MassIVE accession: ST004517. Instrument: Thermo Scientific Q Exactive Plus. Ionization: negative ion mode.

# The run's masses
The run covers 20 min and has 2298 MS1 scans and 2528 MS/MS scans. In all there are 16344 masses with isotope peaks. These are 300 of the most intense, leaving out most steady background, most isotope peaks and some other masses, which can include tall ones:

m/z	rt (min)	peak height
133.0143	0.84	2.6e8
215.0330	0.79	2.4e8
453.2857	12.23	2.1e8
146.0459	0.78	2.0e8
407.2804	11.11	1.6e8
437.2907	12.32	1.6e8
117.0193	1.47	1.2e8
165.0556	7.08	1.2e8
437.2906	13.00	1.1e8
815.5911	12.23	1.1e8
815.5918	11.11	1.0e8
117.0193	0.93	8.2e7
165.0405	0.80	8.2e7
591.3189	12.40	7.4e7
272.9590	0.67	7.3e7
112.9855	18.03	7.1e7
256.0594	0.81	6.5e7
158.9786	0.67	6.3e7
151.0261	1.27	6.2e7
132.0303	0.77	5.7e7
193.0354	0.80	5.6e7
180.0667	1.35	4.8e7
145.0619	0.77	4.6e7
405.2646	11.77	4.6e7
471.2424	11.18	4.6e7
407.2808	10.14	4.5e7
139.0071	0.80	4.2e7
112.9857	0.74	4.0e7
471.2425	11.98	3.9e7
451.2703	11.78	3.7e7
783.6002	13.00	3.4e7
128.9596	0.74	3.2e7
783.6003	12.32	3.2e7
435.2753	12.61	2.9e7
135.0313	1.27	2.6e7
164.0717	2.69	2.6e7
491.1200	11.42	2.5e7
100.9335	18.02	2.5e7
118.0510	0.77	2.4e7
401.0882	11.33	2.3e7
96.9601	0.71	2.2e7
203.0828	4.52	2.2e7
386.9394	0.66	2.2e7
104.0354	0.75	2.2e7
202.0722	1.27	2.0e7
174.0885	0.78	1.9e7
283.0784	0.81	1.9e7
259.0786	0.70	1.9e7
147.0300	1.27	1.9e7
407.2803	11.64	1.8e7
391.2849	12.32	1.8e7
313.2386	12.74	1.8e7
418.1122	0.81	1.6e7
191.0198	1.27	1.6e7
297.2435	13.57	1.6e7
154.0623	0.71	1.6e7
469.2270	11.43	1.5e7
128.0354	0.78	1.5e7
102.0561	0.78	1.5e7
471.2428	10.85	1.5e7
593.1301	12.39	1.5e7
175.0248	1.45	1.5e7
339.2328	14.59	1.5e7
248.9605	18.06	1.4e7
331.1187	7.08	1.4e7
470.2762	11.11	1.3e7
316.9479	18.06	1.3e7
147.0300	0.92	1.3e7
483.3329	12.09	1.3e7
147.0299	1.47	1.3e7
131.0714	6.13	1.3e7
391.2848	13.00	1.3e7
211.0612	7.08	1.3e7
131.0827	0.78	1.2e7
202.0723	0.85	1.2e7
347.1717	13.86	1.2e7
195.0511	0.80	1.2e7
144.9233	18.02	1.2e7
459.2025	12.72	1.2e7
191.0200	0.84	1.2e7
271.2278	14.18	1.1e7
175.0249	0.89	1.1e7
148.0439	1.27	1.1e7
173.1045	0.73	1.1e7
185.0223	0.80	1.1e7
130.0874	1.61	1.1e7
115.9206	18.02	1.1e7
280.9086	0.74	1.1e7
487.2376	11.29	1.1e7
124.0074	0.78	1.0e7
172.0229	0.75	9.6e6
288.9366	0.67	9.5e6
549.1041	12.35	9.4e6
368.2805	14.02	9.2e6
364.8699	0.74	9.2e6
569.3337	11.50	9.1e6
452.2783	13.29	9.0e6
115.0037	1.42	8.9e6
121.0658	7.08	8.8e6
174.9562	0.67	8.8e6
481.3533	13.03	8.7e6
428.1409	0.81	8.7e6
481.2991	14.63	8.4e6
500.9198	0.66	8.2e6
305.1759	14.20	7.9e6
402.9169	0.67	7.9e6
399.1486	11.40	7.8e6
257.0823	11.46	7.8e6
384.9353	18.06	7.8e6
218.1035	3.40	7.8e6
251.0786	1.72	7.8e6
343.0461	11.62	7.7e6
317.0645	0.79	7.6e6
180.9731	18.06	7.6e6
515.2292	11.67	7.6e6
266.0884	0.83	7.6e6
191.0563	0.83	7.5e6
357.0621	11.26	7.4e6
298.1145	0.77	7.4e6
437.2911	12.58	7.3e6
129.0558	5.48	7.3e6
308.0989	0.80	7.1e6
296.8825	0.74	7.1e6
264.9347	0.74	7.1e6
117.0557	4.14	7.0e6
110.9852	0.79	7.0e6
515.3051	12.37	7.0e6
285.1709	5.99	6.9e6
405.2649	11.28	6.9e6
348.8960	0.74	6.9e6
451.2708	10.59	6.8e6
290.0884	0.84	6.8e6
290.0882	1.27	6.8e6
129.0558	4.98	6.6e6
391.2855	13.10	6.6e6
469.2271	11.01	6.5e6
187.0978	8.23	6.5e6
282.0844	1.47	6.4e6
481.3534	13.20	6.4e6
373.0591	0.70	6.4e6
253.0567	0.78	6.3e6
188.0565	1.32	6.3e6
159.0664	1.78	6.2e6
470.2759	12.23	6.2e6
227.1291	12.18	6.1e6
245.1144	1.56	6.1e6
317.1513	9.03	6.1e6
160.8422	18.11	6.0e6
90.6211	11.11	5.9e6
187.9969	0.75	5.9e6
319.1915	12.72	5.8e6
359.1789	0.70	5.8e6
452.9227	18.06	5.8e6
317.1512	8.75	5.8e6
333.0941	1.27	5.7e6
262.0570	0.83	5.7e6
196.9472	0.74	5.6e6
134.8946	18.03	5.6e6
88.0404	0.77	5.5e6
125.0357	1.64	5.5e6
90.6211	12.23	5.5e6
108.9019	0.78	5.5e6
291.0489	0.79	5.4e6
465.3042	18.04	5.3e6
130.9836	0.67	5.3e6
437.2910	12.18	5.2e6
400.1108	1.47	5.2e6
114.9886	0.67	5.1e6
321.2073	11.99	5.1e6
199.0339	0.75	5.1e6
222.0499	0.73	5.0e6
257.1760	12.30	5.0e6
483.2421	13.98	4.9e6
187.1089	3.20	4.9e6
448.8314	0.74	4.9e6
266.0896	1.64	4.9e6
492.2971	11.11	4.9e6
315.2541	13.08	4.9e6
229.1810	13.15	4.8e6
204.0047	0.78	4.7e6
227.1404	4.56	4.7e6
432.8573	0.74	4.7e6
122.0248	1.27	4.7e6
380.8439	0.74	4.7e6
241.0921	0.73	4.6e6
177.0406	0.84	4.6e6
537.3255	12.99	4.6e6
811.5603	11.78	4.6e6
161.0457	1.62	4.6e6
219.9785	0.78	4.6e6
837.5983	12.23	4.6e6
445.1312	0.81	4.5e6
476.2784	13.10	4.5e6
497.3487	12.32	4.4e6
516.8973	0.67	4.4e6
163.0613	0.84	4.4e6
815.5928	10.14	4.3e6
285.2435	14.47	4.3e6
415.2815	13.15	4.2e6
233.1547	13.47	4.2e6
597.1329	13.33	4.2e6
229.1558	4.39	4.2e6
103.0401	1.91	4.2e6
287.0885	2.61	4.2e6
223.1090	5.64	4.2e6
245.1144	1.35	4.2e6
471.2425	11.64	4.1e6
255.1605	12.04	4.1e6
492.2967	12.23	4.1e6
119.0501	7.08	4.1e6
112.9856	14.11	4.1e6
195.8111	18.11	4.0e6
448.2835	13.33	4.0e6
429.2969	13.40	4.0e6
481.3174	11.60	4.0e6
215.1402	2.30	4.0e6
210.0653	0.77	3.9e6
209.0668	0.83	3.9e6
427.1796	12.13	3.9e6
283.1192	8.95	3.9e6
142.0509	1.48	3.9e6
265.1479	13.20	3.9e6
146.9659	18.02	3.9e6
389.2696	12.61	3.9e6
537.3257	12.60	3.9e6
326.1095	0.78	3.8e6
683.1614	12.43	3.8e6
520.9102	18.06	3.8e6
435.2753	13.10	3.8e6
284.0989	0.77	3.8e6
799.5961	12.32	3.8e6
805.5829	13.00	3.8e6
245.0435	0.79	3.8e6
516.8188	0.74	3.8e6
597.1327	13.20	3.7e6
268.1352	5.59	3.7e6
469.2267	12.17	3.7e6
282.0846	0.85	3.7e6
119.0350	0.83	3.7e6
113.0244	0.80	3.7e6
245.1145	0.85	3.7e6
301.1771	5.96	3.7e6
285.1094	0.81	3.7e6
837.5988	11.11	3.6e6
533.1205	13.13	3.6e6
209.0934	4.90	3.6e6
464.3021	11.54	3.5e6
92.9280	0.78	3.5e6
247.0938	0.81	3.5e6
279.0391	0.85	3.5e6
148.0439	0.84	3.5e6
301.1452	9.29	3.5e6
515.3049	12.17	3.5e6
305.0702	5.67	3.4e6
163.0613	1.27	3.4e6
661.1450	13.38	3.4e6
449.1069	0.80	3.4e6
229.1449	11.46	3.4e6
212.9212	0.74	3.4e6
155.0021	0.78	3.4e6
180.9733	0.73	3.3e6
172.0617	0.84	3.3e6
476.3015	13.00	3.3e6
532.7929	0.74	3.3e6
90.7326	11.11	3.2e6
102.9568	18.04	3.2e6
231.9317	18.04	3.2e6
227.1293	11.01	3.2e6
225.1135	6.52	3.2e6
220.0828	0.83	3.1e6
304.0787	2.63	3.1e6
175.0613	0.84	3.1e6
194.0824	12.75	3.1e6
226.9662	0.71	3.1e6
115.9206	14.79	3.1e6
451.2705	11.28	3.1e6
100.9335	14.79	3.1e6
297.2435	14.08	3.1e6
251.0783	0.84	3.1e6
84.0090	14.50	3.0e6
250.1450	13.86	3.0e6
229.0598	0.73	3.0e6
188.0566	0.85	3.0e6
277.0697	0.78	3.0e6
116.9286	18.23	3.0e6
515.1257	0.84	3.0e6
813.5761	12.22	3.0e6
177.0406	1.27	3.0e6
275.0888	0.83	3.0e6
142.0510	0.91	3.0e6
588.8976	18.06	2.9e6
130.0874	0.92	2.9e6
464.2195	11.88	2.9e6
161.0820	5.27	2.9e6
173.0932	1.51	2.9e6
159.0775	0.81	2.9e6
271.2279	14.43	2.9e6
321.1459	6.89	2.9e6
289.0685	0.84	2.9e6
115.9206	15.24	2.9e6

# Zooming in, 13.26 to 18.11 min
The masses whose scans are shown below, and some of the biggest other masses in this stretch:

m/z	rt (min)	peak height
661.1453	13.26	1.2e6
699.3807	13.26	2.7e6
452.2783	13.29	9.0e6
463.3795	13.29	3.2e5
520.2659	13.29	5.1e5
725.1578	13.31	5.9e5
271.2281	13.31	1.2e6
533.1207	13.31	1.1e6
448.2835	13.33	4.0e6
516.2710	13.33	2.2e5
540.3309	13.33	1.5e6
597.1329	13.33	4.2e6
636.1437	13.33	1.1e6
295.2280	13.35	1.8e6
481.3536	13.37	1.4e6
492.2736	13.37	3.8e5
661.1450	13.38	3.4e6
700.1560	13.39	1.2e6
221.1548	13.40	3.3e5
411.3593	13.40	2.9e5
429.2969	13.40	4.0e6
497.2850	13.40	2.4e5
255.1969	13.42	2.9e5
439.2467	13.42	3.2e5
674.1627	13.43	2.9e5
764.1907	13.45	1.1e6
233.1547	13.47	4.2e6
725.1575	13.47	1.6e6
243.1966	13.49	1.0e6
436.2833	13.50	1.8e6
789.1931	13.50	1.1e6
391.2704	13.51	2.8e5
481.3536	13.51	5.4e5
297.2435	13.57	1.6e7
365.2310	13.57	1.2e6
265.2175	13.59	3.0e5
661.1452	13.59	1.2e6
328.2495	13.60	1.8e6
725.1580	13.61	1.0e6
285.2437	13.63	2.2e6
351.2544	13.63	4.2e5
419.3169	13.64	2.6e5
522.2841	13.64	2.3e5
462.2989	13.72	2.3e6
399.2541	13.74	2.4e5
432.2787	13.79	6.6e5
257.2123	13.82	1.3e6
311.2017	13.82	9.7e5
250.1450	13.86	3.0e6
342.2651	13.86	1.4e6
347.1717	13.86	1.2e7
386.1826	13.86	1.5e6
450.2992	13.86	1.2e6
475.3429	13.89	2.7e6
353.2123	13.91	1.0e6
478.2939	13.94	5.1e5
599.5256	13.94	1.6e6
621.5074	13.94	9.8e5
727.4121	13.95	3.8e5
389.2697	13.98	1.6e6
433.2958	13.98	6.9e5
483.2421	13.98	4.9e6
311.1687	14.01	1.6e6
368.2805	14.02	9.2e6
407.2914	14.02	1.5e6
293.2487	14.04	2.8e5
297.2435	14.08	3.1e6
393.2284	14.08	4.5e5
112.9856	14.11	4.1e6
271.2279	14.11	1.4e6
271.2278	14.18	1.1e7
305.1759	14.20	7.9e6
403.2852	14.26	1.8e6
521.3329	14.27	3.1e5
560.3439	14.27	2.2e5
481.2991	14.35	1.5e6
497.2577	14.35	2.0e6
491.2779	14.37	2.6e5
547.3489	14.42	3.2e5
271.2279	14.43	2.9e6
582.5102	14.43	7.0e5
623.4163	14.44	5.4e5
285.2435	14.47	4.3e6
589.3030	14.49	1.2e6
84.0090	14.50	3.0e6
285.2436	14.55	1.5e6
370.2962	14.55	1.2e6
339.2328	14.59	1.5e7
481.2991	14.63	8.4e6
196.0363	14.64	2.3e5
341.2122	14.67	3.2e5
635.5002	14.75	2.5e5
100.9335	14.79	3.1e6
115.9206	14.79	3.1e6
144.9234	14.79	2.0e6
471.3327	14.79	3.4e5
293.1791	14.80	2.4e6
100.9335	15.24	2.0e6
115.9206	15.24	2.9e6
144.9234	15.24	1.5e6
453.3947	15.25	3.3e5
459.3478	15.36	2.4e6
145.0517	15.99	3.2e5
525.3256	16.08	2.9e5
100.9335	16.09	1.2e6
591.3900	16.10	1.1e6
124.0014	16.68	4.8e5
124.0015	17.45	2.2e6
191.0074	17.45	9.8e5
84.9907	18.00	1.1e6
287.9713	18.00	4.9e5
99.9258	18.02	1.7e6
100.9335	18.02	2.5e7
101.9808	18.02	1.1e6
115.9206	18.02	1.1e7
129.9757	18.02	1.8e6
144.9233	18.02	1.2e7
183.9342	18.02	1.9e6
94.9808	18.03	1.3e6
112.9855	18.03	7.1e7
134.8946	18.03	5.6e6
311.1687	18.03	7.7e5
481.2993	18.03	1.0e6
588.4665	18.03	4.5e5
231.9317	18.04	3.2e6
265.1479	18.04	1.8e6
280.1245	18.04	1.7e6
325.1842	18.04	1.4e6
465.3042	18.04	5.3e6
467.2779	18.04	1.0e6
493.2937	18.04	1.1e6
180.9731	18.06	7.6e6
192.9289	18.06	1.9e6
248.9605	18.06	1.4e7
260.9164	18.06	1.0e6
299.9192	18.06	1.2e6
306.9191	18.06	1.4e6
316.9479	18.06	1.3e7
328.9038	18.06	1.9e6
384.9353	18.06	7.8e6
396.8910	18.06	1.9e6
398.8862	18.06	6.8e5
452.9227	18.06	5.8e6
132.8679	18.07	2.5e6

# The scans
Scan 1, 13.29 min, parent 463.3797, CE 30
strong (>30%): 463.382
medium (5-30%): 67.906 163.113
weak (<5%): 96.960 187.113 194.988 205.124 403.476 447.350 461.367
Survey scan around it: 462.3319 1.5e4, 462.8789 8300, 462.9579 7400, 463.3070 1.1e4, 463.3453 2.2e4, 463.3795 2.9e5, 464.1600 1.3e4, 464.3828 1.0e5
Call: No confident match or formula.

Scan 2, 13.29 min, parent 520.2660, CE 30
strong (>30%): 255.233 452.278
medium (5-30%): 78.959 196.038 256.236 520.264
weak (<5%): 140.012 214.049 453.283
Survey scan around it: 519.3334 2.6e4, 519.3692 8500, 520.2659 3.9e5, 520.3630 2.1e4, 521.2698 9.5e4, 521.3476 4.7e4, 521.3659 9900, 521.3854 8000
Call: Ion formula probably C22H44NNaO9P-. This ion alone may not settle the call.
Peak formulas, by exact mass:
  78.959 O3P-
  255.233 C16H31O2-
  452.278 C21H43NO7P- loss of CHNaO2
  520.264 C22H44NNaO9P- precursor

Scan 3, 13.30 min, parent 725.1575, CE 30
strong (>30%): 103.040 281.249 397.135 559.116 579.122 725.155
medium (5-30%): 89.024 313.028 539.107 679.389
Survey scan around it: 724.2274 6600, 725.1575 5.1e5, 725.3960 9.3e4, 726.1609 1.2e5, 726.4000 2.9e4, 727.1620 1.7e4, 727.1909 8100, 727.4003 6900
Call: Candidate ion formulas, none certain: C23H39N2O20P2- 0.22.

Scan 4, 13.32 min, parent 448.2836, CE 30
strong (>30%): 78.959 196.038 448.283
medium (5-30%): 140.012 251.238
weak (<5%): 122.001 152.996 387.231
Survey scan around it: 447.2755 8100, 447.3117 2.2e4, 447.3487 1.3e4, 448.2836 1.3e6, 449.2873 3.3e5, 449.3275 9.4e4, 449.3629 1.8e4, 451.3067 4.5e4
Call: The ion is C22H43NO6P-.
Peak formulas, by exact mass:
  78.959 O3P-
  140.012 C2H7NO4P-
  152.996 C3H6O5P-
  196.038 C5H11NO5P-
  251.238 C17H31O-
  387.231 C20H36O5P- loss of C2H7NO
  448.283 C22H43NO6P- precursor

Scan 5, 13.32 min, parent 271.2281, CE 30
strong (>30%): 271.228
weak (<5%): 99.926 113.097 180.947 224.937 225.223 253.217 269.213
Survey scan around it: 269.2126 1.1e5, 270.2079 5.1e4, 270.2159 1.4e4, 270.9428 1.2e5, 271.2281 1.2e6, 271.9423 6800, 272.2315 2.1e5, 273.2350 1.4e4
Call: The ion is C16H31O3-.

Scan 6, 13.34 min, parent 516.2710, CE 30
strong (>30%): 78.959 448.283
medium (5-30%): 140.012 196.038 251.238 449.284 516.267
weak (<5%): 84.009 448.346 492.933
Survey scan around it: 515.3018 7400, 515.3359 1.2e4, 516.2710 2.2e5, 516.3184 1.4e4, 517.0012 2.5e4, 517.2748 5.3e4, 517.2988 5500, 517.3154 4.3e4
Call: Tentatively the lipid LPE O-17:2 (C22H44NO6P, [M-H+HCOONa]-). This ion alone may not settle the call.
Peak formulas, by exact mass:
  78.959 O3P-
  251.238 C17H31O-
  448.283 C22H43NO6P- loss of CHNaO2
  516.267 C23H44NNaO8P- precursor

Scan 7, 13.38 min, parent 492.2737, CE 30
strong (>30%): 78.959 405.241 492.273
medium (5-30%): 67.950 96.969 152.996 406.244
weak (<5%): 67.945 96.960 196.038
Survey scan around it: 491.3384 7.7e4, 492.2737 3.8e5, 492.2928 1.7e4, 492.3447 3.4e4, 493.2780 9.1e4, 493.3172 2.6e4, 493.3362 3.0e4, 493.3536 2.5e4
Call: Level 4: C23H44NO8P | [M-H]-.
Peak formulas, by exact mass:
  78.959 O3P-
  96.969 H2O4P-
  152.996 C3H6O5P-
  405.241 C20H38O6P- loss of C3H5NO2
  492.273 C23H43NO8P- precursor

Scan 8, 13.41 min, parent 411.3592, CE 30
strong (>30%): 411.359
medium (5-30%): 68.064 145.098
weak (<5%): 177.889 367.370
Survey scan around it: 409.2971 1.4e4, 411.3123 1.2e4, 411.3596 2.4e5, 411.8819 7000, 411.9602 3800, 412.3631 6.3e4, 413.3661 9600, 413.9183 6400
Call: Ion C24H47N2O3-, likely [M-H]- of C24H48N2O3; structure open. Likely class: Carboxylic acids and derivatives.
Structure candidates for C24H48N2O3 [M-H]-, most likely first:
  2-amino-6-(octadecanoylamino)hexanoic acid, CCCCCCCCCCCCCCCCCC(=O)NCCCCC(N)C(=O)O, p=22%
  Lys-C18:0, CCCCCCCCCCCCCCCCCC(=O)NC(CCCCN)C(=O)O, p=20%
  not listed, p=58%
Peak formulas, by exact mass:
  145.098 C6H13N2O2-
  367.370 C23H47N2O- loss of CO2
  411.359 C24H47N2O3- precursor

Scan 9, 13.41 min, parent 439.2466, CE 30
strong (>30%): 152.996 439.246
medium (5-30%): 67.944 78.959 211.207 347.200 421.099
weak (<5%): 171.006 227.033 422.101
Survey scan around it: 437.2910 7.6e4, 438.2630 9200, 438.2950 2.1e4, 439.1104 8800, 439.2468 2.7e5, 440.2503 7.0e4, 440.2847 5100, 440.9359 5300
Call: Tentatively the lipid LPG O-14:1 (C20H41O8P, [M-H]-).
Peak formulas, by exact mass:
  78.959 O3P-
  152.996 C3H6O5P-
  171.006 C3H8O6P-
  211.207 C14H27O-
  227.033 C6H12O7P-
  347.200 C17H32O5P- loss of C3H8O3
  439.246 C20H40O8P- precursor

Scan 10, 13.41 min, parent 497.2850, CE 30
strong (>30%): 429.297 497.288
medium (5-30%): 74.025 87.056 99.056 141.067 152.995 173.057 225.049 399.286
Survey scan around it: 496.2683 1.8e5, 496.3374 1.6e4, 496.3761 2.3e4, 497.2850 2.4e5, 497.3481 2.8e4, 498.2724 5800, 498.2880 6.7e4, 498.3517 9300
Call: No annotation.

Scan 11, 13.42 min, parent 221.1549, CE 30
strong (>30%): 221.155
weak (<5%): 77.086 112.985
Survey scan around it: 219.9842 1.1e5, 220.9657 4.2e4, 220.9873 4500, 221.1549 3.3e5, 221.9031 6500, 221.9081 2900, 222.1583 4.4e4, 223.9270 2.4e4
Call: Ion formula probably C14H21O2-. A better scan would help confirm this.

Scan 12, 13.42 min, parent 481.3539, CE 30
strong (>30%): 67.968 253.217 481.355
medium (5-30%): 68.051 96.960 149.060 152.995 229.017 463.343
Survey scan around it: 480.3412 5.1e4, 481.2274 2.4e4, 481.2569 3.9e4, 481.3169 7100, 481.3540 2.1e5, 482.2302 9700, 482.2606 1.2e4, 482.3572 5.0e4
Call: Ion formula probably C28H49O6-. A better scan would help confirm this.

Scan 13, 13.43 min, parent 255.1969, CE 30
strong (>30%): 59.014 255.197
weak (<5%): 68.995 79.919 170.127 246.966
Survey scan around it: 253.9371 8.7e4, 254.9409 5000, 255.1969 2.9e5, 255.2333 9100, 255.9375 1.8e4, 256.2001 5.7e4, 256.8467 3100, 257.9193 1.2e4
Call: Ion C15H27O3-, likely [M-H]- of C15H28O3; structure open.
Structure candidates for C15H28O3 [M-H]-, most likely first:
  CC1CCC(CCCC(C)(O)CC(=O)O)C1(C)C, p=14%
  not listed, p=86%
Peak formulas, by exact mass:
  59.014 C2H3O2-
  255.197 C15H27O3- precursor

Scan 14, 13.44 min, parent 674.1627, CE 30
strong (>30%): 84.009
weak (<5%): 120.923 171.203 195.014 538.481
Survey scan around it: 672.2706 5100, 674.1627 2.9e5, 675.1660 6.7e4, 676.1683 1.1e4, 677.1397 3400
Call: Candidate ion formulas, none certain: C20H36NO24- 0.39.

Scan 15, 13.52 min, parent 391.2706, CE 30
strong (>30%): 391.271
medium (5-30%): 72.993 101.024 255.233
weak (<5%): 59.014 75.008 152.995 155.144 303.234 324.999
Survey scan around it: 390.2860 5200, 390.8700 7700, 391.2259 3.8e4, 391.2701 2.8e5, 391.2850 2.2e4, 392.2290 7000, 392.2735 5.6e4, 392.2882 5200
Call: The ion is C20H39O7-. Likely class: Carboxylic acids and derivatives.
Peak formulas, by exact mass:
  59.014 C2H3O2-
  72.993 C2HO3-
  75.008 C2H3O3-
  101.024 C4H5O3-
  155.144 C10H19O-
  255.233 C16H31O2-
  391.271 C20H39O7- precursor

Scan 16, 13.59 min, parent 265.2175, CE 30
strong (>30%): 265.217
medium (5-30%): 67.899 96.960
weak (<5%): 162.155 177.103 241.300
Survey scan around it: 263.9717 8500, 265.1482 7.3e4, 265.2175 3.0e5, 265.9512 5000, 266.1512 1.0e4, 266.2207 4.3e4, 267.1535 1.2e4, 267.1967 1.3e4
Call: Ion formula probably C17H29O2-. May be an in-source fragment.

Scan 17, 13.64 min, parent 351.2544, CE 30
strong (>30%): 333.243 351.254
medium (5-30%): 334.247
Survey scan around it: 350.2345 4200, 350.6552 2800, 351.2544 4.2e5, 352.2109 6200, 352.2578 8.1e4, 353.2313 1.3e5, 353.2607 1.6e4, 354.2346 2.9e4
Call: Ion C21H35O4-, likely [M-H]- of C21H36O4; structure open.
Peak formulas, by exact mass:
  333.243 C21H33O3- loss of H2O
  351.254 C21H35O4- precursor

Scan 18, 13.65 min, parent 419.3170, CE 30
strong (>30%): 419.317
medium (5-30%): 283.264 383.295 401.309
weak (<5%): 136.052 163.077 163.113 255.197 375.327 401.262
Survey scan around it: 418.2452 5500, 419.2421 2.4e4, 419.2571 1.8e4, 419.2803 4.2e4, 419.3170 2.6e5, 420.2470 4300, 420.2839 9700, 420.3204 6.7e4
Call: Ion C26H43O4-, likely [M-H]- of C26H44O4; structure open. Likely class: Steroids and steroid derivatives.
Structure candidates for C26H44O4 [M-H]-, most likely first:
  Obeticholic acid, CCC1C(O)C2C3CCC(C(C)CCC(=O)O)C3(C)CCC2C2(C)CCC(O)CC12, p=39%
  CCC1C(O)C2C3CCC(C(C)CCC(=O)O)C3(C)CC(O)C2C2(C)CCCCC12, p=8%
  not listed, p=53%
Peak formulas, by exact mass:
  163.077 C10H11O2-
  163.113 C11H15O-
  255.197 C15H27O3-
  283.264 C18H35O2-
  375.327 C25H43O2- loss of CO2
  383.295 C26H39O2- loss of 2 H2O
  419.317 C26H43O4- precursor

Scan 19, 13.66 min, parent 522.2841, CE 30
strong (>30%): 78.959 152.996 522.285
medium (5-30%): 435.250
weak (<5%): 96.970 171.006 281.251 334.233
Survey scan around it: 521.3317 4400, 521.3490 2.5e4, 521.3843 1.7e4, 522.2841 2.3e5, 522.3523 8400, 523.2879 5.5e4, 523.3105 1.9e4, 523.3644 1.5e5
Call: C24H46NO9P, seen as [M-H]-: LPS 18:1. Compound class: lysophosphatidylserine.
Peak formulas, by exact mass:
  78.959 O3P-
  96.970 H2O4P-
  152.996 C3H6O5P-
  171.006 C3H8O6P-
  435.250 C21H40O7P- loss of C3H5NO2
  522.285 C24H45NO9P- precursor

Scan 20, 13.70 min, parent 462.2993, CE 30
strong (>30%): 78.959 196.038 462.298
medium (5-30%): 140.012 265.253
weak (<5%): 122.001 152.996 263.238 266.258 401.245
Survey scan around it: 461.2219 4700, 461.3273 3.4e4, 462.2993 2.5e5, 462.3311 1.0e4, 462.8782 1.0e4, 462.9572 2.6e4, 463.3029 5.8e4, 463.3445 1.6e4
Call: The ion is C23H45NO6P-. Likely class: Glycerophospholipids.
Peak formulas, by exact mass:
  78.959 O3P-
  140.012 C2H7NO4P-
  152.996 C3H6O5P-
  196.038 C5H11NO5P-
  265.253 C18H33O-
  401.245 C21H38O5P- loss of C2H7NO
  462.298 C23H45NO6P- precursor

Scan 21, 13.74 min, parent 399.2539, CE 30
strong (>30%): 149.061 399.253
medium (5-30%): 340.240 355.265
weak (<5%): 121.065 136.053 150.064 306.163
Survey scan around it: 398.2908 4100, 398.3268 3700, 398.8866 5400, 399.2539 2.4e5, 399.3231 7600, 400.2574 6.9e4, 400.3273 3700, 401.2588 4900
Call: Ion C25H35O4-, likely [M-H]- of C25H36O4; structure open.
Peak formulas, by exact mass:
  149.061 C9H9O2-
  340.240 C23H32O2-•
  355.265 C24H35O2- loss of CO2
  399.253 C25H35O4- precursor

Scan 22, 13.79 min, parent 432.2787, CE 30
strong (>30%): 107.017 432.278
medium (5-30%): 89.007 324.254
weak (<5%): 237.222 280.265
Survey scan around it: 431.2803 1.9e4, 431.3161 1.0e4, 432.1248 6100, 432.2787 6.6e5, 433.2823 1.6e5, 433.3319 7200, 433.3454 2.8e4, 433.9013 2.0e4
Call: Ion C22H42NO5S-, likely [M-H]- of C22H43NO5S; structure open.
Structure candidates for C22H43NO5S [M-H]-, most likely first:
  CCCCCCCCCCCCCCCC(=O)NC(CSCC(O)CO)C(=O)O, p=49%
  CCCCCCCCCCCCCCCC(=O)NC(CSC(CO)CO)C(=O)O, p=6%
  not listed, p=45%
Peak formulas, by exact mass:
  89.007 C3H5OS-
  107.017 C3H7O2S-
  324.254 C19H34NO3-
  432.278 C22H42NO5S- precursor

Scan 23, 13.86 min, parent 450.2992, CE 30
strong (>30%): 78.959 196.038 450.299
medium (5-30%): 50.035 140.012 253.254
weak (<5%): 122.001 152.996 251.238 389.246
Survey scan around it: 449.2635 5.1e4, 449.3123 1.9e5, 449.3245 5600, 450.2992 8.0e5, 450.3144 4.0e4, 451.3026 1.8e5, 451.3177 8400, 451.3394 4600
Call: The ion is C22H45NO6P-. Likely class: Glycerophospholipids.
Peak formulas, by exact mass:
  78.959 O3P-
  122.001 C2H5NO3P-
  140.012 C2H7NO4P-
  152.996 C3H6O5P-
  196.038 C5H11NO5P-
  251.238 C17H31O-
  253.254 C17H33O-
  389.246 C20H38O5P- loss of C2H7NO
  450.299 C22H45NO6P- precursor

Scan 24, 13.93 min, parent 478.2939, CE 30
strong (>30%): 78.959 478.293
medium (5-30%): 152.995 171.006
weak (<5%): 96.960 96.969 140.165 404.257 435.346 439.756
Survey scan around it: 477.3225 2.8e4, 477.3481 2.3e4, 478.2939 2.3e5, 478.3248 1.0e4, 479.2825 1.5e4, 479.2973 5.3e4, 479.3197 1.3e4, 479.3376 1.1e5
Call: Ion C23H45NO7P-, likely [M-H]- of C23H46NO7P; structure open. Likely class: Glycerophospholipids.
Structure candidates for C23H46NO7P [M-H]-, most likely first:
  GP-NAE 18:1, CCCCCCCCC=CCCCCCCCC(=O)NCCOP(=O)(O)OCC(O)CO, p=49%
  CCCCCCCCC=CCCCCCCCC(=O)C(CN)OP(=O)(O)OCC(O)CO, p=8%
  not listed, p=43%
Peak formulas, by exact mass:
  78.959 O3P-
  96.969 H2O4P-
  152.995 C3H6O5P-
  171.006 C3H8O6P-
  404.257 C20H39NO5P- loss of C3H6O2
  478.293 C23H45NO7P- precursor

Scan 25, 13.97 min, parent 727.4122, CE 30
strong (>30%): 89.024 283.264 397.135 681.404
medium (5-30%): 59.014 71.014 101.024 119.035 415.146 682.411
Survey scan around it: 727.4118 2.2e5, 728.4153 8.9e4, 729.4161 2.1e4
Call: The ion is C34H63O16-.
Peak formulas, by exact mass:
  59.014 C2H3O2-
  71.014 C3H3O2-
  89.024 C3H5O3-
  101.024 C4H5O3-
  119.035 C4H7O4-
  283.264 C18H35O2-
  397.135 C15H25O12-
  415.146 C15H27O13-
  681.404 C33H61O14- loss of CH2O2

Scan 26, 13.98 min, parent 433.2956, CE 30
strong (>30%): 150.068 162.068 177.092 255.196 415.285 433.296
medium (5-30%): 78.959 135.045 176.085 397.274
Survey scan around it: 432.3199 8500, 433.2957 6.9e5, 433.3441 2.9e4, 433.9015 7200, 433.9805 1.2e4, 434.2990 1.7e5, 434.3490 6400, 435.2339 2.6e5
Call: The ion is C26H41O5-.
Peak formulas, by exact mass:
  135.045 C8H7O2-
  150.068 C9H10O2-•
  162.068 C10H10O2-•
  177.092 C11H13O2-
  255.196 C15H27O3-
  397.274 C26H37O3- loss of 2 H2O
  415.285 C26H39O4- loss of H2O
  433.296 C26H41O5- precursor

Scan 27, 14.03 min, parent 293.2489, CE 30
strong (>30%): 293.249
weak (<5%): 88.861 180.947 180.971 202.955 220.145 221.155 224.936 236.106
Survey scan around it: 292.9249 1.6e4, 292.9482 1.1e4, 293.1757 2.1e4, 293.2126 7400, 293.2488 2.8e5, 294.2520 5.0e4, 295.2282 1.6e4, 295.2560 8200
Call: The ion is C19H33O2-.

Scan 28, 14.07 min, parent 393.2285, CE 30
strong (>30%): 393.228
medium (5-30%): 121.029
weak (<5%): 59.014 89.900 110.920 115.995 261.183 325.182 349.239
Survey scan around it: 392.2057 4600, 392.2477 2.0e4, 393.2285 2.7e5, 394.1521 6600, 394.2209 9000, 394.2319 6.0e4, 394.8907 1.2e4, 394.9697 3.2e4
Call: Ion C22H33O6-, likely [M-H]- of C22H34O6; structure open. Likely class: Benzene and substituted derivatives.
Peak formulas, by exact mass:
  59.014 C2H3O2-
  121.029 C7H5O2-
  349.239 C21H33O4- loss of CO2
  393.228 C22H33O6- precursor

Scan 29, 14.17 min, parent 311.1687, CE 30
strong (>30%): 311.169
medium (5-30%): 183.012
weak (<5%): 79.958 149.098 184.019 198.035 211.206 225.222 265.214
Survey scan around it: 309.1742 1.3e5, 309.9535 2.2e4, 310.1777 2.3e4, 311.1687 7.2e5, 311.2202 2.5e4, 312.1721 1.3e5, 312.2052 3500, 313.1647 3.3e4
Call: Ion C17H27O3S-, likely [M-H]- of C17H28O3S; structure open. Likely class: Benzene and substituted derivatives.
Structure candidates for C17H28O3S [M-H]-, most likely first:
  4-undecan-3-ylbenzenesulfonic acid, CCCCCCCCC(CC)c1ccc(S(=O)(=O)O)cc1, p=13%
  4-undecan-6-ylbenzenesulfonic acid, CCCCCC(CCCCC)c1ccc(S(=O)(=O)O)cc1, p=11%
  C11-LAS, CCCCCCC(CCCC)c1ccc(S(=O)(=O)O)cc1, p=7%
  4-undecan-2-ylbenzenesulfonic acid, CCCCCCCCCC(C)c1ccc(S(=O)(=O)O)cc1, p=7%
  not listed, p=62%
Peak formulas, by exact mass:
  149.098 C10H13O-
  183.012 C8H7O3S-
  184.019 C8H8O3S-•
  211.206 C14H27O- loss of C3O2S
  311.169 C17H27O3S- precursor

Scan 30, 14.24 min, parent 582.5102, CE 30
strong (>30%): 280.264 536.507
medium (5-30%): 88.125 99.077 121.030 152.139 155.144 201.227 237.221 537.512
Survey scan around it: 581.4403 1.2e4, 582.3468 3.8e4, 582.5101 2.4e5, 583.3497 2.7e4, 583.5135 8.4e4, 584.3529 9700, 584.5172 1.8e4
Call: The ion is C35H68NO5-.

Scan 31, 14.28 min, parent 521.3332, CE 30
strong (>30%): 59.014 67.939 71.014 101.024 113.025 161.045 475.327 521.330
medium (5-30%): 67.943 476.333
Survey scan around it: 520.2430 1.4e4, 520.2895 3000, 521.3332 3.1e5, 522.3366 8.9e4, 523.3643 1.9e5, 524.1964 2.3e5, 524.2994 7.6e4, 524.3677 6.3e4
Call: The ion is C26H49O10-.
Peak formulas, by exact mass:
  59.014 C2H3O2-
  71.014 C3H3O2-
  101.024 C4H5O3-
  113.025 C5H5O3-
  161.045 C6H9O5-
  475.327 C25H47O8- loss of CH2O2
  521.330 C26H49O10- precursor

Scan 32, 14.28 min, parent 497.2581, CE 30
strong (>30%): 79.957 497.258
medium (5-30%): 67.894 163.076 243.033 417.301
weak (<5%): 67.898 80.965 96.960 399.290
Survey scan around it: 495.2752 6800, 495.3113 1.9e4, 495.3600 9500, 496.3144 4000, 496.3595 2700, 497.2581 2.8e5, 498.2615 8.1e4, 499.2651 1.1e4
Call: Ion C26H41O7S-, likely [M-H]- of C26H42O7S; structure open.
Structure candidates for C26H42O7S [M-H]-, most likely first:
  Cc1c(C)c2c(c(C)c1OS(=O)(=O)O)CCC(C)(CCCC(C)CCCC(C)CCC(=O)O)O2 (in silico), p=21%
  not listed, p=79%
Peak formulas, by exact mass:
  80.965 HO3S-
  96.960 HO4S-
  163.076 C10H11O2-
  243.033 C10H11O5S-
  399.290 C26H39O3- loss of H2O4S
  417.301 C26H41O4- loss of SO3
  497.258 C26H41O7S- precursor

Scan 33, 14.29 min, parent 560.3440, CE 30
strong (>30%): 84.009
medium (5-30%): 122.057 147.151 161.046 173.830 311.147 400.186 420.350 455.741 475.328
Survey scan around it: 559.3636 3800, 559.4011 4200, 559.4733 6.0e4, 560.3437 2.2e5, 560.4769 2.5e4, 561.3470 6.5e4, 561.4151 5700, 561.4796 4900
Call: Unknown.

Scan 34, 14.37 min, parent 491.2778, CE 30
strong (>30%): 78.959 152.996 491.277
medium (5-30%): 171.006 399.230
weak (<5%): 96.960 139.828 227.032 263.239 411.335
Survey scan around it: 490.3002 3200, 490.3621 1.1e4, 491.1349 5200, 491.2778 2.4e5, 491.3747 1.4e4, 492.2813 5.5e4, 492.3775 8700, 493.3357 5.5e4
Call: Tentatively the lipid LPG O-18:3 (C24H45O8P, [M-H]-).
Peak formulas, by exact mass:
  78.959 O3P-
  152.996 C3H6O5P-
  171.006 C3H8O6P-
  227.032 C6H12O7P-
  399.230 C21H36O5P- loss of C3H8O3
  491.277 C24H44O8P- precursor

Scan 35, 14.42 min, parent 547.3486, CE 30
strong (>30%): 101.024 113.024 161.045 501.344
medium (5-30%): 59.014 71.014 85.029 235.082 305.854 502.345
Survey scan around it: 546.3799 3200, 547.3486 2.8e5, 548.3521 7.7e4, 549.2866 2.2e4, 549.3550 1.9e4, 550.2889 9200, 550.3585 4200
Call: The ion is C28H51O10-.
Peak formulas, by exact mass:
  59.014 C2H3O2-
  71.014 C3H3O2-
  85.029 C4H5O2-
  101.024 C4H5O3-
  113.024 C5H5O3-
  161.045 C6H9O5-
  235.082 C9H15O7-
  501.344 C27H49O8- loss of CH2O2

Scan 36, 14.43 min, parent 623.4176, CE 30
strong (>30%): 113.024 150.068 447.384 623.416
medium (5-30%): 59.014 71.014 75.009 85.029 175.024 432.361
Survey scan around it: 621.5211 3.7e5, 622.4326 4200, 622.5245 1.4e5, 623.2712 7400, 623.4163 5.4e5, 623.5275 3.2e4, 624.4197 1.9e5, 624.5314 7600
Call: The ion is C35H59O9-. Likely class: Prenol lipids.
Peak formulas, by exact mass:
  59.014 C2H3O2-
  71.014 C3H3O2-
  75.009 C2H3O3-
  85.029 C4H5O2-
  113.024 C5H5O3-
  150.068 C9H10O2-•
  175.024 C6H7O6-
  432.361 C28H48O3-•
  447.384 C29H51O3-
  623.416 C35H59O9- precursor

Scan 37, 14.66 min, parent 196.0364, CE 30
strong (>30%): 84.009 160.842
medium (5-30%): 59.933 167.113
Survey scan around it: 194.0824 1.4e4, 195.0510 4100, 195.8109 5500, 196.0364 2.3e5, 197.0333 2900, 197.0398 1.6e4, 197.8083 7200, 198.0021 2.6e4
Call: The ion is C7H6N3O4-.
Structure candidates for C7H7N3O4 [M-H]-, most likely first:
  4-amino-2,6-dinitrotoluene, Cc1c([N+](=O)[O-])cc(N)cc1[N+](=O)[O-], p=28%
  nihydrazone, CC(=O)NN=Cc1ccc([N+](=O)[O-])o1, p=4%
  not listed, p=68%
Peak formulas, by exact mass:
  84.009 C3H2NO2-

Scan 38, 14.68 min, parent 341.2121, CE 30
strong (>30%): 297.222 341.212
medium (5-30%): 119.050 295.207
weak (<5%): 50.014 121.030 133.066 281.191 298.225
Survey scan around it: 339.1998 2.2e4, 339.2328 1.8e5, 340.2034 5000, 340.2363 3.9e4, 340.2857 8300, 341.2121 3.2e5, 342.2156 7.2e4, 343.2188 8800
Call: The ion is C22H29O3-.
Peak formulas, by exact mass:
  119.050 C8H7O-
  121.030 C7H5O2-
  133.066 C9H9O-
  295.207 C21H27O- loss of CH2O2
  297.222 C21H29O- loss of CO2
  341.212 C22H29O3- precursor

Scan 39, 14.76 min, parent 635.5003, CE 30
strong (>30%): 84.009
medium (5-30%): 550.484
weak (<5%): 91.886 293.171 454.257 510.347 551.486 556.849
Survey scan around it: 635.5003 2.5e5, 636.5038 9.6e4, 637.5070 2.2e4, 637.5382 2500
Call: Candidate ion formulas, none certain: C37H67N2O6- 0.78. Top candidate: [M-H]- of C37H68N2O6. If C37H67N2O6-: peaks explained: 550.484 C34H64NO4-, 84.009 C3H2NO2-.

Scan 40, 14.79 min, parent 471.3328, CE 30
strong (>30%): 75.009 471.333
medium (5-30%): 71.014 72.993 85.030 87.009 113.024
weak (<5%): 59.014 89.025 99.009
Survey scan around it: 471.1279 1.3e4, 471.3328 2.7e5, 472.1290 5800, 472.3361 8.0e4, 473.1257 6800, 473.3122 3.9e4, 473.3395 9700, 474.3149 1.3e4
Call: Ion formula probably C26H47O7-.
Peak formulas, by exact mass:
  59.014 C2H3O2-
  71.014 C3H3O2-
  72.993 C2HO3-
  75.009 C2H3O3-
  85.030 C4H5O2-
  87.009 C3H3O3-
  89.025 C3H5O3-
  99.009 C4H3O3-
  113.024 C5H5O3-
  471.333 C26H47O7- precursor

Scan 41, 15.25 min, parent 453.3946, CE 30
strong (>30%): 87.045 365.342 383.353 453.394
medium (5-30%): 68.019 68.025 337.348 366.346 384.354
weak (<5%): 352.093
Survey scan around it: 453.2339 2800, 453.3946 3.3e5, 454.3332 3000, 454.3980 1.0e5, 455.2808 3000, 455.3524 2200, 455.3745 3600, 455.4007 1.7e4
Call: The ion is C28H53O4-. Likely class: Fatty Acyls.
Peak formulas, by exact mass:
  87.045 C4H7O2-
  337.348 C23H45O-
  365.342 C24H45O2- loss of C4H8O2
  383.353 C24H47O3- loss of C4H6O
  453.394 C28H53O4- precursor

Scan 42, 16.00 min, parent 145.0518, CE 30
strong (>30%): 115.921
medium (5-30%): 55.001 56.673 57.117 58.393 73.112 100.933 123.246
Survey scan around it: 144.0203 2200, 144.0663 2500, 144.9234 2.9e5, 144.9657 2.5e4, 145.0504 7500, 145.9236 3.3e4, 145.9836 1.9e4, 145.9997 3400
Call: Likely inorganic or metal-containing ion. The spectrum may be mixed.

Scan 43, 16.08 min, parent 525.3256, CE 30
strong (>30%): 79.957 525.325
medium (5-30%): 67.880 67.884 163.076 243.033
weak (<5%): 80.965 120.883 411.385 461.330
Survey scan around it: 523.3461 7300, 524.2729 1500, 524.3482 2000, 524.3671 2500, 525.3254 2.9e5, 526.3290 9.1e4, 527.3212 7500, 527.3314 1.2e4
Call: Ion C29H49O6S-, likely [M-H]- of C29H50O6S; structure open. Likely class: Prenol lipids.
Structure candidates for C29H50O6S [M-H]-, most likely first:
  Cc1c(C)c2c(c(C)c1O)CC(OS(=O)(=O)O)C(C)(CCCC(C)CCCC(C)CCCC(C)C)O2, p=6%
  Cc1c(C)c2c(c(C)c1OS(=O)(=O)O)CCC(C)(CCCC(C)CCCC(C)CCCC(C)CO)O2 (in silico), p=5%
  Cc1c(C)c2c(c(C)c1OS(=O)(=O)O)CC(O)C(C)(CCCC(C)CCCC(C)CCCC(C)C)O2 (in silico), p=3%
  not listed, p=86%
Peak formulas, by exact mass:
  80.965 HO3S-
  163.076 C10H11O2-
  243.033 C10H11O5S-
  525.325 C29H49O6S- precursor

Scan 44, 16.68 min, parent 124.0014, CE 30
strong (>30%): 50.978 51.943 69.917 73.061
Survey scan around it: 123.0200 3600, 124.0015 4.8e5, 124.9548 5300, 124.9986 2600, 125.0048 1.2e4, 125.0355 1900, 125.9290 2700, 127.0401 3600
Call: Likely inorganic or metal-containing ion.

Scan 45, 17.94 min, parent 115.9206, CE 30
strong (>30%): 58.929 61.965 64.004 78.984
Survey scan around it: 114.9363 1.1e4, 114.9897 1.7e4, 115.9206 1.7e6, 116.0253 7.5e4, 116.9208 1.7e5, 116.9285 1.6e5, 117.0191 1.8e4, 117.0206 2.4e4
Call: Likely inorganic or metal-containing ion.

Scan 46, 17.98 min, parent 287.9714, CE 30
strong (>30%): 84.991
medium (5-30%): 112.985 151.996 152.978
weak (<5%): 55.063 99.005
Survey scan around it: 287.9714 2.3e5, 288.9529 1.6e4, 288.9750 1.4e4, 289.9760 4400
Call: Precursor ion composition C5H6BrF3N5O-; no structure assigned.
Peak formulas, by exact mass:
  84.991 CF3O-

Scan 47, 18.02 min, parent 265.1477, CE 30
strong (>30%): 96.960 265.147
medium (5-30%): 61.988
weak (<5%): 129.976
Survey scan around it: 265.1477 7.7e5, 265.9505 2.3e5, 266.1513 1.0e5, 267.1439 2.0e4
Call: The ion is C12H25O4S-. Likely class: Organic sulfuric acids and derivatives.
Peak formulas, by exact mass:
  96.960 HO4S-
  265.147 C12H25O4S- precursor

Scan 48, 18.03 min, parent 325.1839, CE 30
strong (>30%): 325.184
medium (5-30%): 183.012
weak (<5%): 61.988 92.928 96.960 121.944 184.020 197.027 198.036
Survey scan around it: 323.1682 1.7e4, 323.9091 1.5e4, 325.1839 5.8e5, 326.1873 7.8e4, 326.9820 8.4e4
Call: Ion C18H29O3S-, likely [M-H]- of C18H30O3S; structure open. Likely class: Benzene and substituted derivatives.
Structure candidates for C18H30O3S [M-H]-, most likely first:
  4-dodecan-3-ylbenzenesulfonic acid, CCCCCCCCCC(CC)c1ccc(S(=O)(=O)O)cc1, p=19%
  4-dodecan-2-ylbenzenesulfonic acid, CCCCCCCCCCC(C)c1ccc(S(=O)(=O)O)cc1, p=10%
  Dodecylbenzenesulfonic acid, CCCCCCCCCCCCc1ccc(S(=O)(=O)O)cc1, p=5%
  not listed, p=66%
Peak formulas, by exact mass:
  183.012 C8H7O3S-
  184.020 C8H8O3S-•
  197.027 C9H9O3S-
  325.184 C18H29O3S- precursor

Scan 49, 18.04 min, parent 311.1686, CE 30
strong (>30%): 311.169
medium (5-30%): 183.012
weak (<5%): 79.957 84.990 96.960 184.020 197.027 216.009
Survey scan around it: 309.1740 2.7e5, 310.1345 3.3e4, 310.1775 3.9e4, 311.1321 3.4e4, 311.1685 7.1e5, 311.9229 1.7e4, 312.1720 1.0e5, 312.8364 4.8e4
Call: Ion C17H27O3S-, likely [M-H]- of C17H28O3S; structure open. Likely class: Benzene and substituted derivatives.
Peak formulas, by exact mass:
  183.012 C8H7O3S-
  184.020 C8H8O3S-•
  197.027 C9H9O3S-
  311.169 C17H27O3S- precursor

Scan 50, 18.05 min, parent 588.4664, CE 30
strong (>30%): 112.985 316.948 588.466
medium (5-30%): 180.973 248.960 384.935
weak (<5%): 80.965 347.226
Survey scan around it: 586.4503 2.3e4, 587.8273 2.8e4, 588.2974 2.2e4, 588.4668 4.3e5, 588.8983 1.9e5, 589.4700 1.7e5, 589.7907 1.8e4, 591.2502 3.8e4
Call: Ion formula probably C33H66NO5S-. This spectrum alone may not be enough to confirm it. Some main peaks are unassigned, so the spectrum may be mixed.

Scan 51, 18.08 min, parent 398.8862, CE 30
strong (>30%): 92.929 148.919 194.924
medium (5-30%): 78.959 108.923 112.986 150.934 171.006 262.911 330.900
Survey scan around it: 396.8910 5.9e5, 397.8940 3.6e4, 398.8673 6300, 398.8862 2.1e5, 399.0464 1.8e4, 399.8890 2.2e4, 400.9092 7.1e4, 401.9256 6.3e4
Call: Likely inorganic or metal-containing ion.

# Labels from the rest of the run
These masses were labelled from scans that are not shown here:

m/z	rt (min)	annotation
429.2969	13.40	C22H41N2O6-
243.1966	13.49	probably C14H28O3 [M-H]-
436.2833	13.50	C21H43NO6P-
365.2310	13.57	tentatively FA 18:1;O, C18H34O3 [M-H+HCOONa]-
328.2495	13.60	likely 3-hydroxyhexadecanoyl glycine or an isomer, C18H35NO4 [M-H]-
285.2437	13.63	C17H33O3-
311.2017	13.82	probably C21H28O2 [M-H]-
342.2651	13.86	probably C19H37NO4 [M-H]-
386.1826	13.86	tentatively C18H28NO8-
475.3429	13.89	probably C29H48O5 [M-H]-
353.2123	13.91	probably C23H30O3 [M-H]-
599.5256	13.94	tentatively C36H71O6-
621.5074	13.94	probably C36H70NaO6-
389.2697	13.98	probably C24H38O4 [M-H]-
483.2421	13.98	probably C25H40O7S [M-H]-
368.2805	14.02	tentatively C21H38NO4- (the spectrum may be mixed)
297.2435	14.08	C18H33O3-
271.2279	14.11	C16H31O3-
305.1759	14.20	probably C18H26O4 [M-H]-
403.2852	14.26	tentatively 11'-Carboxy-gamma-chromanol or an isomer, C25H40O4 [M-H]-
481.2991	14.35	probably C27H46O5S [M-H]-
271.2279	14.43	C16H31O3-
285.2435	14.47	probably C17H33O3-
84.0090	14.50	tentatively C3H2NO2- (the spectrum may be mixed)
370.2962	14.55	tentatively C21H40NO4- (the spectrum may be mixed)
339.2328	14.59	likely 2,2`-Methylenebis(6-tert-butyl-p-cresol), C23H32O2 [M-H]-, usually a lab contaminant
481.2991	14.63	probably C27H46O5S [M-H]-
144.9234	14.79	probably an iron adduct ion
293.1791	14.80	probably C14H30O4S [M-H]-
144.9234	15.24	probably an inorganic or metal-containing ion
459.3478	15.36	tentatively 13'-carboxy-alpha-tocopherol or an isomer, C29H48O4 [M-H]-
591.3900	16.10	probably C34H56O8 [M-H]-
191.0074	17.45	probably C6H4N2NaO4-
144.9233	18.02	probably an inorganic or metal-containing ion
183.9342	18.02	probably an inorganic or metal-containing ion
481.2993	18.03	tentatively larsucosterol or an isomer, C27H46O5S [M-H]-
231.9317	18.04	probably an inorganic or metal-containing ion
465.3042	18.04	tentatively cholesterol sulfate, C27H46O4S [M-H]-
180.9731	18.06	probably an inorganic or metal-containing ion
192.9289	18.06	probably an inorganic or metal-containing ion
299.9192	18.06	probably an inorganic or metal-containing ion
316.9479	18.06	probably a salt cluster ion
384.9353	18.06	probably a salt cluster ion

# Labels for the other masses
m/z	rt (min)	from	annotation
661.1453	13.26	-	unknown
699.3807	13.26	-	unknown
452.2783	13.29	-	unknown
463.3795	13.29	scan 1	unknown
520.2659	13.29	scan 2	tentatively C22H44NNaO9P-
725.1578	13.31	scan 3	unknown
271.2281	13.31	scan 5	probably C16H31O3-
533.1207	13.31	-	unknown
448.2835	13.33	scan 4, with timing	probably [M-H]- of the molecule that gives 516.2710 (tentatively LPE O-17:2)
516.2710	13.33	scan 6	tentatively LPE O-17:2, C22H44NO6P [M-H+HCOONa]-
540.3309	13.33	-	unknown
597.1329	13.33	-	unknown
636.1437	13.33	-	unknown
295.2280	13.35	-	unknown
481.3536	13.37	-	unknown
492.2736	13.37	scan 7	probably C23H44NO8P [M-H]-
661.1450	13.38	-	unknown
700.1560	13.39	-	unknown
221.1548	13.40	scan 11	tentatively C14H21O2-
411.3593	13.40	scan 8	probably C24H48N2O3 [M-H]-
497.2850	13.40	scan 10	unknown
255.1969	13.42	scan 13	probably C15H28O3 [M-H]-
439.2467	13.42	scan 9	tentatively LPG O-14:1, C20H41O8P [M-H]-
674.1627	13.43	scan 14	unknown
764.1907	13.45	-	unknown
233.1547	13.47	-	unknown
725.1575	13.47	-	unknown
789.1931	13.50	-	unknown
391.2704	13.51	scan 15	C20H39O7-
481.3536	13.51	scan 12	tentatively C28H49O6-
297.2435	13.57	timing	probably [M-H]- of the molecule that gives 365.2310 (tentatively FA 18:1;O)
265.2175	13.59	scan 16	tentatively C17H29O2-
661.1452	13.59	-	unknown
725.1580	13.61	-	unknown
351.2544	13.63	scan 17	probably C21H36O4 [M-H]-
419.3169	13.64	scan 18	probably C26H44O4 [M-H]-
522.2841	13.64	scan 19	putatively LPS 18:1, C24H46NO9P [M-H]-
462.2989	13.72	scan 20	C23H45NO6P-
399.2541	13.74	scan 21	probably C25H36O4 [M-H]-
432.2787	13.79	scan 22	probably C22H43NO5S [M-H]-
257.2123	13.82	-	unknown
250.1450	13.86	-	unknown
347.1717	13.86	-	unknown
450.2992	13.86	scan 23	C22H45NO6P-
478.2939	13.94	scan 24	probably C23H46NO7P [M-H]-
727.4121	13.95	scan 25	C34H63O16-
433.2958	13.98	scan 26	C26H41O5-
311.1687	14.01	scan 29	probably C17H28O3S [M-H]-
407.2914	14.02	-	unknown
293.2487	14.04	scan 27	probably C19H33O2-
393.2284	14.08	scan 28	probably C22H34O6 [M-H]-
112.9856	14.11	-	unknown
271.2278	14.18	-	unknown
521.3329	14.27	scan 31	C26H49O10-
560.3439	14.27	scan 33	unknown
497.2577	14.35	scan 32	probably C26H42O7S [M-H]-
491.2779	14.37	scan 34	tentatively LPG O-18:3, C24H45O8P [M-H]-
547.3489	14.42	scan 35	C28H51O10-
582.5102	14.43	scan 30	probably C35H68NO5-
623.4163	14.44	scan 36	C35H59O9-
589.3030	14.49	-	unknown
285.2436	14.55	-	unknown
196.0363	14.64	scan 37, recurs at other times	C7H6N3O4- (perhaps background, or a peak's tail)
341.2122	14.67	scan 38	C22H29O3-
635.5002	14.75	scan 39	unknown
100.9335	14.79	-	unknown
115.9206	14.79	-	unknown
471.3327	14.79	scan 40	tentatively C26H47O7-
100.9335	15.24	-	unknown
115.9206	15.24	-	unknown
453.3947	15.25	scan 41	C28H53O4-
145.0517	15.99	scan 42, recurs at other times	probably an inorganic or metal-containing ion (perhaps background, or a peak's tail)
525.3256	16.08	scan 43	probably C29H50O6S [M-H]-
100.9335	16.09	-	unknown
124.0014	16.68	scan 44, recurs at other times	probably an inorganic or metal-containing ion (perhaps background, or a peak's tail)
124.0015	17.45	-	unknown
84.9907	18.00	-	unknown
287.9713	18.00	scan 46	C5H6BrF3N5O-
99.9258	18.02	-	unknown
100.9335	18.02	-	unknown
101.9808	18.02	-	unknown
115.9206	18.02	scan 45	probably an inorganic or metal-containing ion
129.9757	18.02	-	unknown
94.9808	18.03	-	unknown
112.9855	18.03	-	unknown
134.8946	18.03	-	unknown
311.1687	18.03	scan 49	probably C17H28O3S [M-H]-
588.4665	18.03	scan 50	tentatively C33H66NO5S- (the spectrum may be mixed)
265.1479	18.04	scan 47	C12H25O4S-
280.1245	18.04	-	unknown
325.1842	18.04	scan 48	probably C18H30O3S [M-H]-
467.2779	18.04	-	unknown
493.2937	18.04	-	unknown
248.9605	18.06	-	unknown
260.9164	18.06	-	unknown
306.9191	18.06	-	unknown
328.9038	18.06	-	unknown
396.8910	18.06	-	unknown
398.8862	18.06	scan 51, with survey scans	probably an isotope peak of 396.8910
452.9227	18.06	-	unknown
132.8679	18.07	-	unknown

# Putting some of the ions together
- At 13.33 min, 2 masses probably come from one molecule, tentatively LPE O-17:2 (C22H44NO6P): 516.2710 [M-H+HCOONa]- and 448.2835 [M-H]-.
- At 13.57 min, 2 masses probably come from one molecule, tentatively FA 18:1;O (C18H34O3): 365.2310 [M-H+HCOONa]- and 297.2435 [M-H]-.